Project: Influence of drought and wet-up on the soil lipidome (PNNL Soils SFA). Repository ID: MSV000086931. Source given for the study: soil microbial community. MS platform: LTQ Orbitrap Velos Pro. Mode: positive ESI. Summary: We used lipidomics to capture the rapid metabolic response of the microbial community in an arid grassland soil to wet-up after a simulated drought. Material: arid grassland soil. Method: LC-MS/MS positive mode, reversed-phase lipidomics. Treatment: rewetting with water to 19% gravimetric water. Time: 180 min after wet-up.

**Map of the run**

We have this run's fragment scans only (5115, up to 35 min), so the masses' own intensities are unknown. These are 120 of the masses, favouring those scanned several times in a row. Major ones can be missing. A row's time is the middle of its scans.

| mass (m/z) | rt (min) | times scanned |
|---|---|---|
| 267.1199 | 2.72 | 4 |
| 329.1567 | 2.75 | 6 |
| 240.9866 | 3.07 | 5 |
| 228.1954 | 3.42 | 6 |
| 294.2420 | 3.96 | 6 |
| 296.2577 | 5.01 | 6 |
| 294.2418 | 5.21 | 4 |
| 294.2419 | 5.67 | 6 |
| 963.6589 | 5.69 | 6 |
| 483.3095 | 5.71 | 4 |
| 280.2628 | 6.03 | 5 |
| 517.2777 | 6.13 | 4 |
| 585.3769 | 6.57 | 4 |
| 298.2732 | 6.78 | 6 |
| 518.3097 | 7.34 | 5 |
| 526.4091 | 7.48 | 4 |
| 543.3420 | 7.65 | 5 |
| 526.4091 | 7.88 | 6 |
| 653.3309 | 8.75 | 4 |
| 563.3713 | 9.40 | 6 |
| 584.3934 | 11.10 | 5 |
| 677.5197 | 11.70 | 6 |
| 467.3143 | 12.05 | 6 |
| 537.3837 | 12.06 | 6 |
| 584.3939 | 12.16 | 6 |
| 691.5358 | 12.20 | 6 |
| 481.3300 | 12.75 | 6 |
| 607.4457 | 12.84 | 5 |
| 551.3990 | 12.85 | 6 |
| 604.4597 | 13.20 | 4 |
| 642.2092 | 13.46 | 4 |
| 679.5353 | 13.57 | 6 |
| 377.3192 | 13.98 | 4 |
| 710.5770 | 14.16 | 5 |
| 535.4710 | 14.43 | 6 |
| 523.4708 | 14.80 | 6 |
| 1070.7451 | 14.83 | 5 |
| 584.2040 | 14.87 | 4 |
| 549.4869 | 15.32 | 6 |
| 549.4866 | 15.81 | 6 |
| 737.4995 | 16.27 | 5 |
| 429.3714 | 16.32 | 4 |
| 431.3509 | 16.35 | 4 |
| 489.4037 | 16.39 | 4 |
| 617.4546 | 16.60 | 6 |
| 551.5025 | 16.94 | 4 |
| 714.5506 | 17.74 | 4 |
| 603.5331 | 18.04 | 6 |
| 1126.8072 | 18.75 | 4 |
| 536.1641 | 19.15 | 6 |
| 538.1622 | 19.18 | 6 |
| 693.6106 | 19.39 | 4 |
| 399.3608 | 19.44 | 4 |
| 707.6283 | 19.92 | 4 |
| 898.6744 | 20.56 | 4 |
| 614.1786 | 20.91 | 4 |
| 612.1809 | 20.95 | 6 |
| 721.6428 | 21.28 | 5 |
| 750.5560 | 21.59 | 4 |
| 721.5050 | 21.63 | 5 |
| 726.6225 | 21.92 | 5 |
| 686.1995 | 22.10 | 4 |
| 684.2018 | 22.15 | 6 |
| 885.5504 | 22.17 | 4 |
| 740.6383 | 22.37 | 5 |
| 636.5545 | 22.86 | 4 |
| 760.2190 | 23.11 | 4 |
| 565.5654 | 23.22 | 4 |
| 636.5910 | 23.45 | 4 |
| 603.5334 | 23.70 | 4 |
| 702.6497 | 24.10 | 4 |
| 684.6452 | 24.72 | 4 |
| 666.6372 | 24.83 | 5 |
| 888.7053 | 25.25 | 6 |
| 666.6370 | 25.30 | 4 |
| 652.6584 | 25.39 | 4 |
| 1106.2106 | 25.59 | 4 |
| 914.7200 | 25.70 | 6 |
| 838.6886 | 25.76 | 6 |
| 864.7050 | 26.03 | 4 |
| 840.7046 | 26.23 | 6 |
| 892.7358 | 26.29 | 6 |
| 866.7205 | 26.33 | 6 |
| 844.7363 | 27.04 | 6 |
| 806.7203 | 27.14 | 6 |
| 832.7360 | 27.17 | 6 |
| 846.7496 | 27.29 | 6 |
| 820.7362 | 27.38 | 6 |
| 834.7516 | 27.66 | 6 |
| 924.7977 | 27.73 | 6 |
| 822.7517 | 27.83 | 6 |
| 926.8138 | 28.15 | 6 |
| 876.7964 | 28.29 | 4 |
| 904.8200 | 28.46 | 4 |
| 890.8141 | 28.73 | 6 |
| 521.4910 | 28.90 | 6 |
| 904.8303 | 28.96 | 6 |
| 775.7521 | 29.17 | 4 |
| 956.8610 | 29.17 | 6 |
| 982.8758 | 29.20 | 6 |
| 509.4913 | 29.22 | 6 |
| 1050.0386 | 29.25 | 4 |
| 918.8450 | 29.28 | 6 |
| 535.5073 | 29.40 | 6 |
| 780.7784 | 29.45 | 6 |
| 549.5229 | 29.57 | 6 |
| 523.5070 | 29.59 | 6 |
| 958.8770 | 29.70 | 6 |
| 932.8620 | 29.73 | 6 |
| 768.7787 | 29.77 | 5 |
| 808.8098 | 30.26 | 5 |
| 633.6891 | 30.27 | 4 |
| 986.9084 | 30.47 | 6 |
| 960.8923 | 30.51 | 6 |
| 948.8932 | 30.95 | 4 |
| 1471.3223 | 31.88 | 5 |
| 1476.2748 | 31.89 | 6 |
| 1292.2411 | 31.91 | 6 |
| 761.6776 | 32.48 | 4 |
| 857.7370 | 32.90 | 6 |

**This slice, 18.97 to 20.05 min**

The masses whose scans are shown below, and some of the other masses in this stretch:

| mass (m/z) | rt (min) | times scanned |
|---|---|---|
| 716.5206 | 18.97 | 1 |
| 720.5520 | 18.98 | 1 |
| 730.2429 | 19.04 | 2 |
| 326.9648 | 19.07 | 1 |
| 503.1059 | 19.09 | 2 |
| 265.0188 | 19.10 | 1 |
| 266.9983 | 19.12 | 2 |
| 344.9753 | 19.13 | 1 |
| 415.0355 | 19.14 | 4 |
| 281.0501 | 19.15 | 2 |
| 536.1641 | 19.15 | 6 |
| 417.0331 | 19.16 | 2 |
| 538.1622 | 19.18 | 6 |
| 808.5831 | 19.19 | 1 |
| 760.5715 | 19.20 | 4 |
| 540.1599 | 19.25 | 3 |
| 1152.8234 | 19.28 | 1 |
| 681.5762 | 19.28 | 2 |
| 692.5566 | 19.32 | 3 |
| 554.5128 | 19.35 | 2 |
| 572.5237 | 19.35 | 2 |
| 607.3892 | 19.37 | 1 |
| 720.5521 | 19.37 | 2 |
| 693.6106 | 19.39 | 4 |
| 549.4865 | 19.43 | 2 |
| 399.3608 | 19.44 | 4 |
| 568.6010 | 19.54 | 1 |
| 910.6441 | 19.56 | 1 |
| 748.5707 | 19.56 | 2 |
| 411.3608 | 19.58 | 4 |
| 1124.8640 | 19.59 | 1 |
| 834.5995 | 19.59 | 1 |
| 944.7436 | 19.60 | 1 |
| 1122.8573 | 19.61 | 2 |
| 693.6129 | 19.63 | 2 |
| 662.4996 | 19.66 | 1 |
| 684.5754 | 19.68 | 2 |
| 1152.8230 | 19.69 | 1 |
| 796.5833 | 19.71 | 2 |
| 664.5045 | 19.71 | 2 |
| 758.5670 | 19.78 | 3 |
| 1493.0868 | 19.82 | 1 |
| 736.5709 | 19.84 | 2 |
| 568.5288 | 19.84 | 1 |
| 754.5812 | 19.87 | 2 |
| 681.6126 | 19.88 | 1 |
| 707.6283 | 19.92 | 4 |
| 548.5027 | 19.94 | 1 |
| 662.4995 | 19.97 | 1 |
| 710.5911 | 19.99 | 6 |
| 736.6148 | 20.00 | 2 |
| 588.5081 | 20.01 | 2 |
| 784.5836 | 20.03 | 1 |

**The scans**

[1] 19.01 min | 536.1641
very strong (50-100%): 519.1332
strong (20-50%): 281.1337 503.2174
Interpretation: Likely siloxane background ion. A better scan would help confirm this.

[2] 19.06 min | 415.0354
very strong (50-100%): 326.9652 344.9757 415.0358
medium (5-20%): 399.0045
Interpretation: Likely inorganic or metal-containing ion.

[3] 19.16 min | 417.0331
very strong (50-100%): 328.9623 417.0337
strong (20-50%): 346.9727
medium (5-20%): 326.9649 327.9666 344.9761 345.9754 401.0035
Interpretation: Likely inorganic or metal-containing ion.

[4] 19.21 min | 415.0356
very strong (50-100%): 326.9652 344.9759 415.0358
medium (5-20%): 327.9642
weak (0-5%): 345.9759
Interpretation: Likely inorganic or metal-containing ion.

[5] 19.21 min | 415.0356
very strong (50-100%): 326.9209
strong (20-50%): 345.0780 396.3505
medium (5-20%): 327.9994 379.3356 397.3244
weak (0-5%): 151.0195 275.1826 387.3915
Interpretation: Likely inorganic or metal-containing ion. A better scan would help confirm this.

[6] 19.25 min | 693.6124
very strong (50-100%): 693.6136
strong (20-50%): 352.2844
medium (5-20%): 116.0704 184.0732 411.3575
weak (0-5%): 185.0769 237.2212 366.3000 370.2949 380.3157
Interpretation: Fragments with one fitting formula: 116.0704 C5H10NO2+. Candidate ion formulas, none certain: C42H81N2O5+, score 0.79. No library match.

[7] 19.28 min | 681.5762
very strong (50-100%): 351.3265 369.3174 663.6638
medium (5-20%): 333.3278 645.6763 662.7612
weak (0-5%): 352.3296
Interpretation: Composition C40H77N2O6+; not identified further. A better scan would help confirm this.

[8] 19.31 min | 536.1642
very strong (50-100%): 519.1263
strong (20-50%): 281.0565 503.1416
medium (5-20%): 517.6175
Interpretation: Likely siloxane background ion. A better scan would help confirm this.

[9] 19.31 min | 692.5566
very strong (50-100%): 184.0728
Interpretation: A weak lead: PC O-30:0, C38H78NO7P, [M+H]+.

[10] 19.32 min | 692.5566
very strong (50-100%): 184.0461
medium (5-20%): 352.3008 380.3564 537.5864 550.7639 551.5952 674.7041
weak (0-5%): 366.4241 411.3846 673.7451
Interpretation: Best ion formula, uncertain: C38H79NO7P+.

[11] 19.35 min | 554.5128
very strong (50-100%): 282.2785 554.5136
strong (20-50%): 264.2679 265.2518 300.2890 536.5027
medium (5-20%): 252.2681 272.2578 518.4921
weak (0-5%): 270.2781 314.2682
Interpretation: Composition C34H68NO4+; not identified further.

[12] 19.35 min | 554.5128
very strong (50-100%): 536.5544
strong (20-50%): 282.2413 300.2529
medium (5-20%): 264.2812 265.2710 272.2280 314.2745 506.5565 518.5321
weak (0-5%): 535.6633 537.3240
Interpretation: Composition C34H68NO4+; not identified further. A better scan would help confirm this. Some main peaks are unassigned, so the spectrum may be mixed.

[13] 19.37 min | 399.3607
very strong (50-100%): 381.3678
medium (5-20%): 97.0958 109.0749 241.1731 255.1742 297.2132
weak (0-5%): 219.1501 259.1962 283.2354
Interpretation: Composition C28H47O+; not identified further. A better scan would help confirm this. Some main peaks are unassigned, so the spectrum may be mixed.

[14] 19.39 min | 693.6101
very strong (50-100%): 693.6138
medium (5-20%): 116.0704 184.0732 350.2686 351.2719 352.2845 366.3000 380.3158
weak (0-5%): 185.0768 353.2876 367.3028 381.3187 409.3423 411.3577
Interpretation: Fragments with one fitting formula: 116.0704 C5H10NO2+. Candidate ion formulas, none certain: C42H81N2O5+, score 0.17. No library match.

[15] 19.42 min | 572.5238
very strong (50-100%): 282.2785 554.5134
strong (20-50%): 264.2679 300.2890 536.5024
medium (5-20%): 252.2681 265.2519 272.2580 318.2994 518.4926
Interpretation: Mass differences fit H2O to 554.5134, 2 H2O to 536.5024. A weak lead: Cer 34:0;O4, C34H69NO5, [M+H]+.

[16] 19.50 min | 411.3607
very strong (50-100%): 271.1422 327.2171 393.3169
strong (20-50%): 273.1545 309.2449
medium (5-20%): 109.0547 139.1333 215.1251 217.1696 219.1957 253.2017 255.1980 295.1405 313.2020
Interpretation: Composition C29H47O+; not identified further. A better scan would help confirm this. Some main peaks are unassigned, so the spectrum may be mixed.

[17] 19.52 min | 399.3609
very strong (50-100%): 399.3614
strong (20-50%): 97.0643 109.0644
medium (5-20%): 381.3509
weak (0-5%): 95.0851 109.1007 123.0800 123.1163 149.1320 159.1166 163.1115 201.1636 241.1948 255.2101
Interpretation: Mass differences fit H2O to 381.3509. [M+H]+ of C28H46O; best candidate, uncertain: campest-4-en-3-one, CC(C)C(C)CCC(C)C1CCC2C3CCC4=CC(=O)CCC4(C)C3CCC12C. Class: Steroids and steroid derivatives.
Structure candidates for C28H46O [M+H]+, most likely first: campest-4-en-3-one, CC(C)C(C)CCC(C)C1CCC2C3CCC4=CC(=O)CCC4(C)C3CCC12C, p=68%; CCC(C)CCCC(C)C1CCC2C3CCC4=CC(=O)CCC4(C)C3CCC12C, p=3%; something else, p=29%

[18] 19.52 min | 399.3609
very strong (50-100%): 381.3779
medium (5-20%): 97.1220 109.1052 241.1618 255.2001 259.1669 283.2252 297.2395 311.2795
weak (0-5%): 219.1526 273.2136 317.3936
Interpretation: Composition C28H47O+; not identified further. A better scan would help confirm this. Some main peaks are unassigned, so the spectrum may be mixed.

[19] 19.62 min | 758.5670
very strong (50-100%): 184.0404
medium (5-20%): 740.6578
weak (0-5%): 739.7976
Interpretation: Composition C42H81NO8P+; not identified further. A better scan would help confirm this.

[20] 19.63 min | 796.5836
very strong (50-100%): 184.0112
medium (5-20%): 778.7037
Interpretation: Best ion formula, uncertain: C45H83NO8P+. Some main peaks are unassigned, so the spectrum may be mixed.

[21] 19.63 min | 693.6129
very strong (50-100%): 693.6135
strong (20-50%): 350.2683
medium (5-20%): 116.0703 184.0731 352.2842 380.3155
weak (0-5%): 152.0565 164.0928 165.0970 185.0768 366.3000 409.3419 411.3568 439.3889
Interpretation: Fragments with one fitting formula: 164.0928 C7H10N5+, 116.0703 C5H10NO2+. Candidate ion formulas, none certain: C42H81N2O5+, score 0.50. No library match.

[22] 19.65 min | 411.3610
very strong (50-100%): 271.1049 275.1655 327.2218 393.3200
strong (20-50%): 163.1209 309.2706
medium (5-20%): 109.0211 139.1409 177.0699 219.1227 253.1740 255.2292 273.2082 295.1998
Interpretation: Composition C29H47O+; not identified further. A better scan would help confirm this. Some main peaks are unassigned, so the spectrum may be mixed.

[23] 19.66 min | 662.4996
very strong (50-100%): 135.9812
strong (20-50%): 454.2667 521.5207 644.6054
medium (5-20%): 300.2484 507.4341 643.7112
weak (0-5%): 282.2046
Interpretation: Likely inorganic or metal-containing ion. A better scan would help confirm this.

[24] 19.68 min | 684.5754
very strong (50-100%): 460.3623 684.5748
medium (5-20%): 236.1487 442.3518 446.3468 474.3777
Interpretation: [M+H]+ of DGTS 30:0, C40H77NO7 (rule-based lipid annotation).

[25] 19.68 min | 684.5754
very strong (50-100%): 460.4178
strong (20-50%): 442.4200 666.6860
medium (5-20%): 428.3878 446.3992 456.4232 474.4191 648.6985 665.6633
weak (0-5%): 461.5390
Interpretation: Composition C40H78NO7+; not identified further. A better scan would help confirm this.

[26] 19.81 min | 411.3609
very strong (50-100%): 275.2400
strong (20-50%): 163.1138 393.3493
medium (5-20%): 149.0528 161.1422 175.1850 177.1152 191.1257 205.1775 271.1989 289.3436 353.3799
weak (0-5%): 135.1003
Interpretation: Mass differences fit H2O to 393.3493. Best ion formula, uncertain: C29H47O+. A better scan would help confirm this. Some main peaks are unassigned, so the spectrum may be mixed.

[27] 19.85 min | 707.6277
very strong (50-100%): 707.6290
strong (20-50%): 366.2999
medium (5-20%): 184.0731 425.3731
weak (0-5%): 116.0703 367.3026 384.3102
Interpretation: Fragments with one fitting formula: 116.0703 C5H10NO2+. Candidate ion formulas, none certain: C43H83N2O5+, score 0.75. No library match.

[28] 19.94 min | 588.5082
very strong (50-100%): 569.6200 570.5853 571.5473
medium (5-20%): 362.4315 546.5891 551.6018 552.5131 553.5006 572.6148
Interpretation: Likely inorganic or metal-containing ion. A better scan would help confirm this.

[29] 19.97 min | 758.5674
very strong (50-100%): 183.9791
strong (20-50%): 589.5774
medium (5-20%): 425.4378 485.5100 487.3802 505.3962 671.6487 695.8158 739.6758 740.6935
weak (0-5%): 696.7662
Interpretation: A weak lead: PC 34:2, C42H80NO8P, [M+H]+.

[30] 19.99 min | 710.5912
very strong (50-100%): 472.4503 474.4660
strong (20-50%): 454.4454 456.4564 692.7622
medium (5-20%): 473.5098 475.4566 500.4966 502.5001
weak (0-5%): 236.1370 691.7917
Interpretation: Best ion formula, uncertain: C42H80NO7+.

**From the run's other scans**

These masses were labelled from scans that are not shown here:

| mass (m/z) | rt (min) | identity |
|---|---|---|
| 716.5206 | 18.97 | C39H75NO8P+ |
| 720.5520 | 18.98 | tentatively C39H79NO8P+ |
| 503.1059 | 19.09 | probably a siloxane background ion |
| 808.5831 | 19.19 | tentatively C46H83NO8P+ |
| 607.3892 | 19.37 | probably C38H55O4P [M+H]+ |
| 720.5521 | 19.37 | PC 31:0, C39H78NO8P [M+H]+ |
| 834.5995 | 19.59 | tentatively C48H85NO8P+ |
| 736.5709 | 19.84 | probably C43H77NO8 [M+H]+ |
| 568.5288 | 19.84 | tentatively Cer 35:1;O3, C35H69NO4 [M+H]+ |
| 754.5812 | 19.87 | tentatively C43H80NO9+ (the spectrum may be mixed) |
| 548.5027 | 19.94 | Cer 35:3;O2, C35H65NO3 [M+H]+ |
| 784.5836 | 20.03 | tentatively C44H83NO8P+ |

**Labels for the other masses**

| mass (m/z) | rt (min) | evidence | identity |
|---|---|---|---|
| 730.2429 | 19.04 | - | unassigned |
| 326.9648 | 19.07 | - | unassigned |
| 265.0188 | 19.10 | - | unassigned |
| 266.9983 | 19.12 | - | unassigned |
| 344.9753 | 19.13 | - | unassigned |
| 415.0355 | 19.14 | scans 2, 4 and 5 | probably an inorganic or metal-containing ion |
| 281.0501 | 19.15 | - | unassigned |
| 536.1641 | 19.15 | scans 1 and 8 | probably a siloxane background ion |
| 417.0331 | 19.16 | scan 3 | probably an inorganic or metal-containing ion |
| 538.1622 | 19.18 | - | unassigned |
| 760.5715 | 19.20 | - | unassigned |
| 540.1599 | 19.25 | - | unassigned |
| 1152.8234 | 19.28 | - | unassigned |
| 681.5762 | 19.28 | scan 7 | probably C40H77N2O6+ |
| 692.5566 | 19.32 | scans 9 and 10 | tentatively PC O-30:0, C38H78NO7P [M+H]+ |
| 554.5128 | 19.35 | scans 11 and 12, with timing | probably [M+H-H2O]+ of the molecule that gives 572.5237 (tentatively Cer 34:0;O4) |
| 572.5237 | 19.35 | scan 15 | tentatively Cer 34:0;O4, C34H69NO5 [M+H]+ |
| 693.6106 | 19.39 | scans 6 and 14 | unassigned |
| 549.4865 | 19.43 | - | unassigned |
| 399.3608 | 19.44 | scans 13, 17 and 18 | tentatively campest-4-en-3-one, C28H46O [M+H]+ |
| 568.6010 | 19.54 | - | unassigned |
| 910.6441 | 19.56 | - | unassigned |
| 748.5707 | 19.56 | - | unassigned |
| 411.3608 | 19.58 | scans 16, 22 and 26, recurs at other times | probably C29H47O+ (the spectrum may be mixed) (perhaps background, or a peak's tail) |
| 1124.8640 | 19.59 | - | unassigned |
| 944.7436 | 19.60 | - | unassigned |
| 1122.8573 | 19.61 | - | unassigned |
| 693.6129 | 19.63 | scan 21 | unassigned |
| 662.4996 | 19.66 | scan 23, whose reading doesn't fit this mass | unassigned |
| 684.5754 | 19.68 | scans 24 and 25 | DGTS 30:0, C40H77NO7 [M+H]+ |
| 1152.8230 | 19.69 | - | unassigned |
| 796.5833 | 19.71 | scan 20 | tentatively C45H83NO8P+ (the spectrum may be mixed) |
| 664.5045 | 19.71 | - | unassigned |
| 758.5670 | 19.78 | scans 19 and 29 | tentatively PC 34:2, C42H80NO8P [M+H]+ |
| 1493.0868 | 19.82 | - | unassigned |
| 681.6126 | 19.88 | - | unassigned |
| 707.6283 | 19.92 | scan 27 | unassigned |
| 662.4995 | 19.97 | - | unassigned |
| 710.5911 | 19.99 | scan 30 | tentatively C42H80NO7+ |
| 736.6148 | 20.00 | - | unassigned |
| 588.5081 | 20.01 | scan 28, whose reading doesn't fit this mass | unassigned |

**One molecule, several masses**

- At 19.35 min, 2 masses probably come from one molecule, tentatively Cer 34:0;O4 (C34H69NO5): 572.5237 [M+H]+ and 554.5128 [M+H-H2O]+.